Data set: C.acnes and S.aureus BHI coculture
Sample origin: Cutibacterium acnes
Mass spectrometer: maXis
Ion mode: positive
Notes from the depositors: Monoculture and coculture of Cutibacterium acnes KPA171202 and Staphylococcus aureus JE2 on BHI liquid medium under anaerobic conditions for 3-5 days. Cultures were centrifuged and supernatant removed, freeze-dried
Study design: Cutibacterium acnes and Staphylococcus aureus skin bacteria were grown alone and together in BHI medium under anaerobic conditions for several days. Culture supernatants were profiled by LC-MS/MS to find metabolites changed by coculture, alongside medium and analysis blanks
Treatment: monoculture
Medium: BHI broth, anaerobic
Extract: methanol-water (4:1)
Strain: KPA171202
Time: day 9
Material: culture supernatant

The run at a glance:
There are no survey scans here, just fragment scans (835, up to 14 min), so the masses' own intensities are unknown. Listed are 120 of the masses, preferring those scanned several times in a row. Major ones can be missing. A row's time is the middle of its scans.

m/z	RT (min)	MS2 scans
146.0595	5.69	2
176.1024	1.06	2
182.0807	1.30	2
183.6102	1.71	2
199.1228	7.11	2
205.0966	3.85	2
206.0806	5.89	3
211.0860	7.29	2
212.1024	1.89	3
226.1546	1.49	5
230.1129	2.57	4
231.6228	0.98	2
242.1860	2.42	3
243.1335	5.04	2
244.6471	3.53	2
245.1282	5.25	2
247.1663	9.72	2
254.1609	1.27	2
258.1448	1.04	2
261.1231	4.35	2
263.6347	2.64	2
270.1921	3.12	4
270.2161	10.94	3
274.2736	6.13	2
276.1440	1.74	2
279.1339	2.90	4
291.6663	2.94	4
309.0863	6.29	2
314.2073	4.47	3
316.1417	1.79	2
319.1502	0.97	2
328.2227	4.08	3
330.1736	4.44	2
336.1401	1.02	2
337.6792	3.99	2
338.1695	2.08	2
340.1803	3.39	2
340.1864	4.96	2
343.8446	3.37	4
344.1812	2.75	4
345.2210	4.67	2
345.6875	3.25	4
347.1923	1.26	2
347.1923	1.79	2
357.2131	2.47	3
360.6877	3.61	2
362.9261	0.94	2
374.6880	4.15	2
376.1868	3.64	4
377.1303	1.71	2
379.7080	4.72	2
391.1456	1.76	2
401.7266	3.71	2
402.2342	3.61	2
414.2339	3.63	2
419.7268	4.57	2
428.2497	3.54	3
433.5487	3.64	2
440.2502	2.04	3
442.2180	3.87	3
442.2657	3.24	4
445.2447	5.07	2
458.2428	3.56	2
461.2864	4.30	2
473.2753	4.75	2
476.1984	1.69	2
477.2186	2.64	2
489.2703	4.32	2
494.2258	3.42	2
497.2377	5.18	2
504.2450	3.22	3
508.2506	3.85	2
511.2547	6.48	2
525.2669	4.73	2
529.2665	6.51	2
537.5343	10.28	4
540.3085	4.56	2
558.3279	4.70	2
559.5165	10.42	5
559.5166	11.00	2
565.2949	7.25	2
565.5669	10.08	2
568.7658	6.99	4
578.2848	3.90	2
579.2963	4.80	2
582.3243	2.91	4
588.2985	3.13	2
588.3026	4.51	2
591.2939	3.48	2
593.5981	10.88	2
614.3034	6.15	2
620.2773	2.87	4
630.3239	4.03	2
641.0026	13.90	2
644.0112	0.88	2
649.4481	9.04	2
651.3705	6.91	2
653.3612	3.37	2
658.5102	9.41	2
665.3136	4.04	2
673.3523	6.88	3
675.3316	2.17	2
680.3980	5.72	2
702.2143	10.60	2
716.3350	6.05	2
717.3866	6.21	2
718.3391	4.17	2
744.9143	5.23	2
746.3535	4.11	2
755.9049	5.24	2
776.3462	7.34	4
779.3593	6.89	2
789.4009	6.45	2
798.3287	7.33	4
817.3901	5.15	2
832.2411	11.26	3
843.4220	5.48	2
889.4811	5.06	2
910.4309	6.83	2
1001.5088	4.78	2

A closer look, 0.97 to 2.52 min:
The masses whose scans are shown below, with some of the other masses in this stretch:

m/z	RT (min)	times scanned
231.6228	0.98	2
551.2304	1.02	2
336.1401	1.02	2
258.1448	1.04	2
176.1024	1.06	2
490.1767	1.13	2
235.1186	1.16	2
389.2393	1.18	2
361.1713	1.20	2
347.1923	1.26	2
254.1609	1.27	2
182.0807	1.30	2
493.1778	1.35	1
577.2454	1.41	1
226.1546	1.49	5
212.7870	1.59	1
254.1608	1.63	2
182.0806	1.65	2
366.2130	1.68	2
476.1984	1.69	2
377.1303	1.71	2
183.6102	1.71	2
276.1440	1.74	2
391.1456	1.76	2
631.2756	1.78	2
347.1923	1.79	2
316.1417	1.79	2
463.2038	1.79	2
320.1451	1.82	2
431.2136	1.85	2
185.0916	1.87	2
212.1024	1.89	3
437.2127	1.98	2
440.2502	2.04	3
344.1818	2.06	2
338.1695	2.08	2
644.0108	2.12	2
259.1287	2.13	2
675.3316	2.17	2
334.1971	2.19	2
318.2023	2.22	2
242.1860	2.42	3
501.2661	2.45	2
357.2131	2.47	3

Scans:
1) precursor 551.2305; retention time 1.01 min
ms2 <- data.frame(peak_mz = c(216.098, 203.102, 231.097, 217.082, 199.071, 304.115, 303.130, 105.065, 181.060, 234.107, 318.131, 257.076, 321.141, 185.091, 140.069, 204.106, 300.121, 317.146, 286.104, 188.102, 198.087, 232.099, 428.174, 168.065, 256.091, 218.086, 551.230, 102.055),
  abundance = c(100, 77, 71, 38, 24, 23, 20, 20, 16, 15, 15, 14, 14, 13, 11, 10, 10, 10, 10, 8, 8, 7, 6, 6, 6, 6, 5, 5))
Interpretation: Ion C20H35N6O12+, likely [M+H]+ of C20H34N6O12; structure open. (p = 0.96).
Ranked candidates for C20H34N6O12 [M+H]+: CC(O)C(N)C(=O)NC(CCC(=O)O)C(=O)NC(CO)C(=O)NC(CCC(N)=O)C(=O)NC(CO)C(=O)O (in silico), p=15%; none of these, p=85%
Assigned peaks: 551.230 = C20H35N6O12+ precursor; 318.131 = C17H20NO5+; 304.115 = C13H20O8+•; 300.121 = C17H18NO4+; 256.091 = C10H14N3O5+; 234.107 = C8H16N3O5+; 217.082 = C9H9N6O+; 203.102 = C8H15N2O4+; 198.087 = C8H12N3O3+; 188.102 = C7H14N3O3+; 185.091 = C8H13N2O3+; 181.060 = C8H9N2O3+; 168.065 = C8H10NO3+; 140.069 = C7H10NO2+; 105.065 = C3H9N2O2+; 102.055 = C4H8NO2+

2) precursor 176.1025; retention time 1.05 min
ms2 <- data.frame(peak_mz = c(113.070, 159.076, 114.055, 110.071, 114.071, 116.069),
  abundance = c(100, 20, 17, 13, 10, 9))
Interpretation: [M+H]+ of C6H13N3O3. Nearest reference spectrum Citrulline, N=C(O)NCCCC(N)C(=O)O; the fit is partial, so an isomer is as likely. (Organic acids and derivatives / Carboxylic acids and derivatives).
Assigned peaks: 159.076 = C6H11N2O3+ (loss of NH3); 116.069 = C5H10NO2+ (loss of CH4N2O); 114.055 = C5H8NO2+ (loss of CH6N2O); 113.070 = C5H9N2O+ (loss of CH5NO2)

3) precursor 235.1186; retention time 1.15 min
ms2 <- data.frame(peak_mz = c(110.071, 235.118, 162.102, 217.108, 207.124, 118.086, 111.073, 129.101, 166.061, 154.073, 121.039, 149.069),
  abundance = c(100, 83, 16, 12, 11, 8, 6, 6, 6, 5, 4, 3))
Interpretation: The ion is C11H15N4O2+. (p = 1.00). Class: Carboxylic acids and derivatives.
Assigned peaks: 235.118 = C11H15N4O2+ precursor; 166.061 = C7H8N3O2+ (loss of C4H7N); 162.102 = C9H12N3+ (loss of C2H3NO2); 118.086 = C5H12NO2+ (loss of C6H3N3); 110.071 = C5H8N3+ (loss of C6H7NO2)

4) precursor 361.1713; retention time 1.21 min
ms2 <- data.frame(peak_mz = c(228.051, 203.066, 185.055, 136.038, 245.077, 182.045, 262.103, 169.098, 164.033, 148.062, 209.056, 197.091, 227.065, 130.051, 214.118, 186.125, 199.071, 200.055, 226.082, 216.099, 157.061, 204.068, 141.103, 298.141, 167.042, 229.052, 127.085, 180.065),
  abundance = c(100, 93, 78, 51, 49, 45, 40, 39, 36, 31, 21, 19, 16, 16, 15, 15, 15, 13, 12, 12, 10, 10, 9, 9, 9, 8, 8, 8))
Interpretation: Ion C14H25N4O7+, likely [M+H]+ of C14H24N4O7; structure open. (p = 0.99).
Ranked candidates for C14H24N4O7 [M+H]+: Val-Asn-Glu, CC(C)C(N)C(=O)NC(CC(N)=O)C(=O)NC(CCC(=O)O)C(=O)O, p=47%; none of these, p=53%
Assigned peaks: 245.077 = C12H11N3O3+•; 228.051 = C12H8N2O3+•; 227.065 = C9H11N2O5+ (loss of C5H14N2O2); 226.082 = C11H14O5+•; 214.118 = C9H16N3O3+ (loss of C5H9NO4); 200.055 = C8H10NO5+ (loss of C6H15N3O2); 197.091 = C9H13N2O3+ (loss of C5H12N2O4); 185.055 = C7H9N2O4+ (loss of C7H16N2O3); 182.045 = C8H8NO4+ (loss of C6H17N3O3); 180.065 = C9H10NO3+ (loss of C5H15N3O4); 164.033 = C8H6NO3+; 148.062 = C8H8N2O+•; 136.038 = C7H6NO2+

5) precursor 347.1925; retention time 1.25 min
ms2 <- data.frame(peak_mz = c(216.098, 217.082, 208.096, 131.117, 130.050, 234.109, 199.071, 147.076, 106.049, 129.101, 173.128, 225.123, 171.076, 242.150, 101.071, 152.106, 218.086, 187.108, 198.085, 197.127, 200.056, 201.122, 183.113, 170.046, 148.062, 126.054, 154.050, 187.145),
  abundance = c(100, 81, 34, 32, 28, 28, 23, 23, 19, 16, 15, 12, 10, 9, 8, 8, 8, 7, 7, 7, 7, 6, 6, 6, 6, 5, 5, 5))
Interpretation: Ion C14H27N4O6+, likely [M+H]+ of C14H26N4O6; structure open. (p = 0.99). Class: Polypeptides.
Ranked candidates for C14H26N4O6 [M+H]+: Ile-Gln-Ser, CCC(C)C(N)C(=O)NC(CCC(N)=O)C(=O)NC(CO)C(=O)O, p=9%; Leu-Gln-Ser, CC(C)CC(N)C(=O)NC(CCC(N)=O)C(=O)NC(CO)C(=O)O, p=6%; none of these, p=85%
Assigned peaks: 217.082 = C11H11N3O2+•; 208.096 = C11H14NO3+; 201.122 = C9H17N2O3+ (loss of C5H10N2O3); 199.071 = C8H11N2O4+ (loss of C6H16N2O2); 198.085 = C8H12N3O3+ (loss of C6H15NO3); 197.127 = C10H17N2O2+ (loss of C4H10N2O4); 173.128 = C8H17N2O2+ (loss of C6H10N2O4); 171.076 = C7H11N2O3+ (loss of C7H16N2O3); 152.106 = C9H14NO+ (loss of C5H13N3O5); 147.076 = C5H11N2O3+; 131.117 = C6H15N2O+; 130.050 = C5H8NO3+; 129.101 = C6H13N2O+; 126.054 = C6H8NO2+; 106.049 = C3H8NO3+; 101.071 = C4H9N2O+

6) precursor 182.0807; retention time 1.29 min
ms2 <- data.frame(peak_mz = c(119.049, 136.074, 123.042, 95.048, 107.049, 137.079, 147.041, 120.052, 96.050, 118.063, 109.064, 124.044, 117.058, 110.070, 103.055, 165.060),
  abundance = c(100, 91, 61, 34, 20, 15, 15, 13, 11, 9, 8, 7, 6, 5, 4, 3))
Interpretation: The ion is C9H12NO3+. This ion alone may not settle the call. (p = 0.98).
Assigned peaks: 119.049 = C8H7O+ (loss of CH5NO2); 109.064 = C7H9O+ (loss of C2H3NO2); 107.049 = C7H7O+ (loss of C2H5NO2); 95.048 = C6H7O+ (loss of C3H5NO2)

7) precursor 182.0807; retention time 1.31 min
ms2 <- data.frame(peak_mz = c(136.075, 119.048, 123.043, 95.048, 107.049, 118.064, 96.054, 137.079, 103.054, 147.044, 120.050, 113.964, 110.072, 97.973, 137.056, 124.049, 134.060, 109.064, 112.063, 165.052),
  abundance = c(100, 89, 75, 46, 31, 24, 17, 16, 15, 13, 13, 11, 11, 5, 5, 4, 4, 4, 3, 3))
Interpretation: C9H11NO3, [M+H]+: Tyrosine or an isomer (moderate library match). NC(Cc1ccc(O)cc1)C(=O)O The isomer o-Tyrosine (NC(Cc1ccccc1O)C(=O)O) fits about as well.
Assigned peaks: 147.044 = C9H7O2+ (loss of H2O + NH3); 136.075 = C8H10NO+ (loss of CH2O2); 123.043 = C7H7O2+ (loss of C2H5NO); 119.048 = C8H7O+ (loss of CH5NO2); 109.064 = C7H9O+ (loss of C2H3NO2); 107.049 = C7H7O+ (loss of C2H5NO2); 103.054 = C8H7+ (loss of CH5NO3); 95.048 = C6H7O+ (loss of C3H5NO2)

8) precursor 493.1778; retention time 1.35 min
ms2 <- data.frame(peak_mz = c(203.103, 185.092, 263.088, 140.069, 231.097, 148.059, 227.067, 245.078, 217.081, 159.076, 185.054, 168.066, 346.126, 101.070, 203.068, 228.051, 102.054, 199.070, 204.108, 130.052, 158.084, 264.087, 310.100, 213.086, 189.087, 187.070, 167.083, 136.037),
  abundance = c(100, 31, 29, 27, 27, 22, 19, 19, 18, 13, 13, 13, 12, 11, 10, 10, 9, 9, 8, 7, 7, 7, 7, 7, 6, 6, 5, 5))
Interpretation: Ion C18H29N4O12+, likely [M+H]+ of C18H28N4O12; structure open. (p = 0.90). Class: Polypeptides.
Ranked candidates for C18H28N4O12 [M+H]+: CC(O)C(N)C(=O)NC(CCC(=O)O)C(=O)NC(CC(=O)O)C(=O)NC(CCC(=O)O)C(=O)O (in silico), p=12%; none of these, p=88%
Assigned peaks: 346.126 = C16H18N4O5+•; 263.088 = C12H13N3O4+•; 245.078 = C12H11N3O3+•; 228.051 = C12H8N2O3+•; 227.067 = C12H9N3O2+•; 217.081 = C8H13N2O5+; 213.086 = C9H13N2O4+; 199.070 = C8H11N2O4+; 189.087 = C7H13N2O4+; 187.070 = C7H11N2O4+; 185.092 = C8H13N2O3+; 185.054 = C7H9N2O4+; 159.076 = C6H11N2O3+; 148.059 = C5H10NO4+; 140.069 = C7H10NO2+; 102.054 = C4H8NO2+; 101.070 = C4H9N2O+

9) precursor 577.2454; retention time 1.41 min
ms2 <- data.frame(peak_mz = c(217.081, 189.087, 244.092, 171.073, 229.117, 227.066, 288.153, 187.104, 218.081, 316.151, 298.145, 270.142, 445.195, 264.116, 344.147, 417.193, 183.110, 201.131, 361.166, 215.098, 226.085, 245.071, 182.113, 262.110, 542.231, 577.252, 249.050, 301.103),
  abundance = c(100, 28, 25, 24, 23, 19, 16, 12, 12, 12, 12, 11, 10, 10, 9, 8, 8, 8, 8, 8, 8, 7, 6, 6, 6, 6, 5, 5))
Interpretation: Ion C22H37N6O12+, likely [M+H]+ of C22H36N6O12; structure open. (p = 0.89). Class: Carboxylic acids and derivatives.
Assigned peaks: 445.195 = C21H27N5O6+•; 361.166 = C9H25N6O9+; 344.147 = C19H22NO5+; 301.103 = C13H13N6O3+; 288.153 = C12H22N3O5+; 270.142 = C12H20N3O4+; 245.071 = C4H13N4O8+; 244.092 = C9H14N3O5+; 229.117 = C10H17N2O4+; 226.085 = C14H12NO2+; 217.081 = C8H13N2O5+; 215.098 = C4H15N4O6+; 171.073 = C5H9N5O2+•

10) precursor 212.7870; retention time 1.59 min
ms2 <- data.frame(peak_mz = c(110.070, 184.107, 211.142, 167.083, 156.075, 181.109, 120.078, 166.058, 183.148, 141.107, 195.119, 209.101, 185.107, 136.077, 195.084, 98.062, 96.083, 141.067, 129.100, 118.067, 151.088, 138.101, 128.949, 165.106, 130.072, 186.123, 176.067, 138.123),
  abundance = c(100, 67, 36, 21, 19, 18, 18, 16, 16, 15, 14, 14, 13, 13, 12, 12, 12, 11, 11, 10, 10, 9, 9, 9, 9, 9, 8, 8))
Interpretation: Unassigned.

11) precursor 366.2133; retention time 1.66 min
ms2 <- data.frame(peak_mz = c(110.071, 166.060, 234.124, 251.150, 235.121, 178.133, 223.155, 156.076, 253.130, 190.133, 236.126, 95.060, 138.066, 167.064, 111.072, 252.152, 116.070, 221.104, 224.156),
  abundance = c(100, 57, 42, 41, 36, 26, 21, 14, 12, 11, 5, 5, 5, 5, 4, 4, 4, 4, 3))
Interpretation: Ion C17H28N5O4+, likely [M+H]+ of C17H27N5O4; structure open. (p = 0.99).
Ranked candidates for C17H27N5O4 [M+H]+: CC(C)CC(N)C(=O)NC(Cc1cnc[nH]1)C(=O)N1CCCC1C(=O)O, p=47%; CCC(C)C(N)C(=O)NC(Cc1cnc[nH]1)C(=O)N1CCCC1C(=O)O, p=11%; none of these, p=42%
Assigned peaks: 251.150 = C14H21NO3+•; 235.121 = C16H15N2+; 234.124 = C14H18O3+•; 223.155 = C13H21NO2+•; 190.133 = C11H16N3+ (loss of C6H12N2O4); 178.133 = C10H16N3+ (loss of C7H12N2O4); 166.060 = C7H8N3O2+; 156.076 = C6H10N3O2+; 138.066 = C6H8N3O+; 116.070 = C5H10NO2+; 110.071 = C5H8N3+; 95.060 = C5H7N2+

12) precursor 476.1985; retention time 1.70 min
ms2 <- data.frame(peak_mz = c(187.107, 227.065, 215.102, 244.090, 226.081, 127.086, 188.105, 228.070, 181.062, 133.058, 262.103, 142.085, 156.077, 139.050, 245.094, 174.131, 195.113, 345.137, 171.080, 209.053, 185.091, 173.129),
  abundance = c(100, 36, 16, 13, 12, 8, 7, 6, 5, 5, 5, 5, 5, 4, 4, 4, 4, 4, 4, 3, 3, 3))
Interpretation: Ion C18H30N5O10+, likely [M+H]+ of C18H29N5O10; structure open. (p = 0.93). Class: Polypeptides.
Ranked candidates for C18H29N5O10 [M+H]+: CC(C)C(NC(=O)C(N)CC(=O)O)C(=O)NC(CCC(=O)O)C(=O)NC(CC(N)=O)C(=O)O (in silico), p=19%; none of these, p=81%
Assigned peaks: 244.090 = C9H14N3O5+; 227.065 = C9H11N2O5+; 226.081 = C9H12N3O4+; 215.102 = C9H15N2O4+; 188.105 = C12H14NO+; 187.107 = C8H15N2O3+; 142.085 = C7H12NO2+; 139.050 = C6H7N2O2+; 127.086 = C6H11N2O+

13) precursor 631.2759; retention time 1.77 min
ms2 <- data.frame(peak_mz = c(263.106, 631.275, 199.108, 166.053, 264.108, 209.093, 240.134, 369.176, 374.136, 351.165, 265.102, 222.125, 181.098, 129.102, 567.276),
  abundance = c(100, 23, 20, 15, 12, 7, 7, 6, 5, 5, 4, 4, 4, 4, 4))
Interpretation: Ion C26H43N6O10S+, likely [M+H]+ of C26H42N6O10S; structure open. (p = 0.93). Class: Polypeptides.
Ranked candidates for C26H42N6O10S [M+H]+: CS(=O)CCC(NC(=O)C1CCCN1C(=O)C(CCC(=O)O)NC(=O)C(CCCCN)NC(=O)C1CCC(=O)N1)C(=O)O (in silico), p=23%; none of these, p=77%
Assigned peaks: 631.275 = C26H43N6O10S+ precursor; 351.165 = C16H23N4O5+; 166.053 = C5H12NO3S+

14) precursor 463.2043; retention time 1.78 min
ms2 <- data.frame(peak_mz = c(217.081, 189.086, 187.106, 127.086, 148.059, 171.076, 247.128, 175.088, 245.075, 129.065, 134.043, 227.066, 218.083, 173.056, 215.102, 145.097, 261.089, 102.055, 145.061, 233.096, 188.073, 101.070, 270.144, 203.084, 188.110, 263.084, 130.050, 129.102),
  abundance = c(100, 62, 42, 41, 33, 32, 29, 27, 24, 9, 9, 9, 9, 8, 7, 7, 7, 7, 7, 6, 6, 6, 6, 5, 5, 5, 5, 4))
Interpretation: Ion C18H31N4O10+, likely [M+H]+ of C18H30N4O10; structure open. (p = 0.93). Class: Polypeptides.
Ranked candidates for C18H30N4O10 [M+H]+: CC(C)C(NC(=O)C(CC(=O)O)NC(=O)C(N)C(C)O)C(=O)NC(CCC(=O)O)C(=O)O (in silico), p=10%; none of these, p=90%
Assigned peaks: 247.128 = C10H19N2O5+; 245.075 = C9H13N2O6+; 217.081 = C8H13N2O5+; 215.102 = C9H15N2O4+; 203.084 = C16H11+; 189.086 = C7H13N2O4+; 187.106 = C8H15N2O3+; 171.076 = C7H11N2O3+; 148.059 = C5H10NO4+; 130.050 = C5H8NO3+; 129.102 = C6H13N2O+; 129.065 = C5H9N2O2+; 127.086 = C6H11N2O+; 101.070 = C4H9N2O+

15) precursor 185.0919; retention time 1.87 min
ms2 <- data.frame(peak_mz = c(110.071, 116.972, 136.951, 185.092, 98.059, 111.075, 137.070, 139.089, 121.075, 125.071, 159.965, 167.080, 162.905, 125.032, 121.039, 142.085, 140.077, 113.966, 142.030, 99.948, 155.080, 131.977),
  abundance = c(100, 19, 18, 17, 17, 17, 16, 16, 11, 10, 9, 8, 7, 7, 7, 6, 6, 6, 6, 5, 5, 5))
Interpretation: Ion C8H13N2O3+, likely [M+H]+ of C8H12N2O3; structure open. (p = 0.91).
Assigned peaks: 185.092 = C8H13N2O3+ precursor; 167.080 = C8H11N2O2+ (loss of H2O); 155.080 = C7H11N2O2+ (loss of CH2O); 142.085 = C7H12NO2+ (loss of HNCO); 137.070 = C7H9N2O+ (loss of CH4O2); 125.071 = C6H9N2O+ (loss of C2H4O2); 121.075 = C7H9N2+ (loss of CH2O2 + H2O); 121.039 = C6H5N2O+; 98.059 = C5H8NO+ (loss of C3H5NO2)

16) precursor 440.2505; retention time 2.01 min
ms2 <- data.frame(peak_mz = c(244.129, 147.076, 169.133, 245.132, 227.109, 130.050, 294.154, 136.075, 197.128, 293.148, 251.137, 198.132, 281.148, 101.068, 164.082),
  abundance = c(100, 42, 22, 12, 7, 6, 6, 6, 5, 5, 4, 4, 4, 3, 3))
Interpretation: Ion C20H34N5O6+, likely [M+H]+ of C20H33N5O6; structure open. (p = 0.93).
Ranked candidates for C20H33N5O6 [M+H]+: CC(C)C(NC(=O)C1CCCN1)C(=O)N1CCCC1C(=O)NC(CCC(N)=O)C(=O)O (in silico), p=24%; none of these, p=76%
Assigned peaks: 294.154 = C13H20N5O3+ (loss of C7H14O3); 293.148 = C15H21N2O4+ (loss of C5H13N3O2); 251.137 = C13H19N2O3+ (loss of C7H15N3O3); 169.133 = C9H17N2O+; 147.076 = C5H11N2O3+; 136.075 = C8H10NO+

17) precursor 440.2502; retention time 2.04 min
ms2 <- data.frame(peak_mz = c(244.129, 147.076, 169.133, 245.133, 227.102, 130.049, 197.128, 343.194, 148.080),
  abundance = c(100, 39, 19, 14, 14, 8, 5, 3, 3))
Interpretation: Ion C20H34N5O6+, likely [M+H]+ of C20H33N5O6; structure open. (p = 0.98). Class: Polypeptides.
Ranked candidates for C20H33N5O6 [M+H]+: CC(C)C(NC(=O)C1CCCN1)C(=O)N1CCCC1C(=O)NC(CCC(N)=O)C(=O)O (in silico), p=24%; none of these, p=76%
Assigned peaks: 227.102 = C10H15N2O4+; 169.133 = C9H17N2O+; 147.076 = C5H11N2O3+; 130.049 = C5H8NO3+

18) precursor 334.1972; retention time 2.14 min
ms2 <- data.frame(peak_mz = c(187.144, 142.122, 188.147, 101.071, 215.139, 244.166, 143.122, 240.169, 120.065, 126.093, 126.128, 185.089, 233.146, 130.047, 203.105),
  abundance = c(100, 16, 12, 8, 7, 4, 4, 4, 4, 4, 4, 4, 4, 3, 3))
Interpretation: Ion C14H28N3O6+, likely [M+H]+ of C14H27N3O6; structure open. (p = 0.98). Class: Polypeptides.
Ranked candidates for C14H27N3O6 [M+H]+: Leu-Thr-Thr, CC(C)CC(N)C(=O)NC(C(=O)NC(C(=O)O)C(C)O)C(C)O, p=10%; Ile-Thr-Thr, CCC(C)C(N)C(=O)NC(C(=O)NC(C(=O)O)C(C)O)C(C)O, p=4%; Thr-Ile-Thr, CCC(C)C(NC(=O)C(N)C(C)O)C(=O)NC(C(=O)O)C(C)O, p=4%; none of these, p=82%
Assigned peaks: 240.169 = C12H22N3O2+ (loss of C2H6O4); 187.144 = C9H19N2O2+ (loss of C5H9NO4); 142.122 = C8H16NO+ (loss of C6H12N2O5); 101.071 = C4H9N2O+

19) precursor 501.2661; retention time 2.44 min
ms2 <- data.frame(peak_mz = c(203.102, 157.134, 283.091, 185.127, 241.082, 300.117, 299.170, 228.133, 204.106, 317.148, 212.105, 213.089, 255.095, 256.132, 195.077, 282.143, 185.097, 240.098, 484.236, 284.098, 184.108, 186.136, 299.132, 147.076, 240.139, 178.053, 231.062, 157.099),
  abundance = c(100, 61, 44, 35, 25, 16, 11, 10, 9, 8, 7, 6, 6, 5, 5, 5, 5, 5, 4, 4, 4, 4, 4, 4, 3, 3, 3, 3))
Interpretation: Ion C21H37N6O8+, likely [M+H]+ of C21H36N6O8; structure open. (p = 0.98). Class: Polypeptides.
Ranked candidates for C21H36N6O8 [M+H]+: CC(C)CC(NC(=O)C(C)N)C(=O)NC(CC(N)=O)C(=O)N1CCCC1C(=O)NC(CO)C(=O)O (in silico), p=7%; CCC(C)C(NC(=O)C(C)N)C(=O)NC(CC(N)=O)C(=O)N1CCCC1C(=O)NC(CO)C(=O)O (in silico), p=4%; none of these, p=89%
Assigned peaks: 484.236 = C21H34N5O8+ (loss of NH3); 300.117 = C12H18N3O6+; 299.170 = C13H23N4O4+; 283.091 = C12H15N2O6+; 282.143 = C13H20N3O4+; 256.132 = C16H18NO2+; 255.095 = C11H15N2O5+; 241.082 = C11H9N6O+; 228.133 = C10H18N3O3+; 213.089 = C14H13O2+; 212.105 = C14H14NO+; 185.127 = C9H17N2O2+

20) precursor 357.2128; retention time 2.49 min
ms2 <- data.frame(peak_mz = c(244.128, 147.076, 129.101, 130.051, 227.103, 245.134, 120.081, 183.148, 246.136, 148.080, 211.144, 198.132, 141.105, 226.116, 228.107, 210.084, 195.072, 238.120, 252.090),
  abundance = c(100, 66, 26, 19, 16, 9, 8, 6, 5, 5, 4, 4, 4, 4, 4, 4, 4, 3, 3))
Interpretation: Ion C16H29N4O5+, likely [M+H]+ of C16H28N4O5; structure open. (p = 0.96).
Ranked candidates for C16H28N4O5 [M+H]+: Ile-Pro-Gln, CCC(C)C(N)C(=O)N1CCCC1C(=O)NC(CCC(N)=O)C(=O)O, p=22%; Leu-Pro-Gln, CC(C)CC(N)C(=O)N1CCCC1C(=O)NC(CCC(N)=O)C(=O)O, p=11%; none of these, p=67%
Assigned peaks: 244.128 = C10H18N3O4+ (loss of C6H11NO); 227.103 = C13H13N3O+•; 183.148 = C10H19N2O+ (loss of C6H10N2O4); 147.076 = C5H11N2O3+; 129.101 = C6H13N2O+; 120.081 = C8H10N+

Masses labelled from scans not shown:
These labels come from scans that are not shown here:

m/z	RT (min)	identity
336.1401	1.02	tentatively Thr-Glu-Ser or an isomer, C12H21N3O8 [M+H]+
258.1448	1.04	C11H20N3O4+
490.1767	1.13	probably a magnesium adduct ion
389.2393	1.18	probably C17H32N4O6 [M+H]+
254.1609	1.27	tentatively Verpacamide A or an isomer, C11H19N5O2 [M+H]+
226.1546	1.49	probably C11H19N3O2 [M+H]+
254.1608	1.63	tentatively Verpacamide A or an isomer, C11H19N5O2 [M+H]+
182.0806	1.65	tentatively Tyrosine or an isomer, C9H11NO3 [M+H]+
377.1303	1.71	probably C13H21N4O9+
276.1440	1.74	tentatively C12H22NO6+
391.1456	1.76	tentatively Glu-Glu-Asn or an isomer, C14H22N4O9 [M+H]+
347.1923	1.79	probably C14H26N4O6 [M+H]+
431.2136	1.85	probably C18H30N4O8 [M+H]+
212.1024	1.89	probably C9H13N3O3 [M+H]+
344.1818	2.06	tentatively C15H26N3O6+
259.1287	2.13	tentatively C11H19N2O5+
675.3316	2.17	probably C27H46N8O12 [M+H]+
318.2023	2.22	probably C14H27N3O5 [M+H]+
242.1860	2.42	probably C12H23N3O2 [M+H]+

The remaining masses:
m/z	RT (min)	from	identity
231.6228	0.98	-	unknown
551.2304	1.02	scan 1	probably C20H34N6O12 [M+H]+
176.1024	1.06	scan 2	tentatively Citrulline or an isomer, C6H13N3O3 [M+H]+
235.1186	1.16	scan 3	C11H15N4O2+
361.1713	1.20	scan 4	probably C14H24N4O7 [M+H]+
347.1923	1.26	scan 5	probably C14H26N4O6 [M+H]+
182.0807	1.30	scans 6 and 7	tentatively Tyrosine or an isomer, C9H11NO3 [M+H]+
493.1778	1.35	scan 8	probably C18H28N4O12 [M+H]+
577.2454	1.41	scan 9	probably C22H36N6O12 [M+H]+
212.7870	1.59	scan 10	unknown
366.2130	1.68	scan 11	probably C17H27N5O4 [M+H]+
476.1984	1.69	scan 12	probably C18H29N5O10 [M+H]+
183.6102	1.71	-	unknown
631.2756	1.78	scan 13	probably C26H42N6O10S [M+H]+
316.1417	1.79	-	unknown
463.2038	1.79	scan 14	probably C18H30N4O10 [M+H]+
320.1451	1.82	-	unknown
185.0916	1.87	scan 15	probably C8H12N2O3 [M+H]+
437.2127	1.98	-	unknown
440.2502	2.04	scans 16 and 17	probably C20H33N5O6 [M+H]+
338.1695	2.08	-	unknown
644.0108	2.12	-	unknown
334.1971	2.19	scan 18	probably C14H27N3O6 [M+H]+
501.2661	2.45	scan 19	probably C21H36N6O8 [M+H]+
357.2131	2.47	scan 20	probably C16H28N4O5 [M+H]+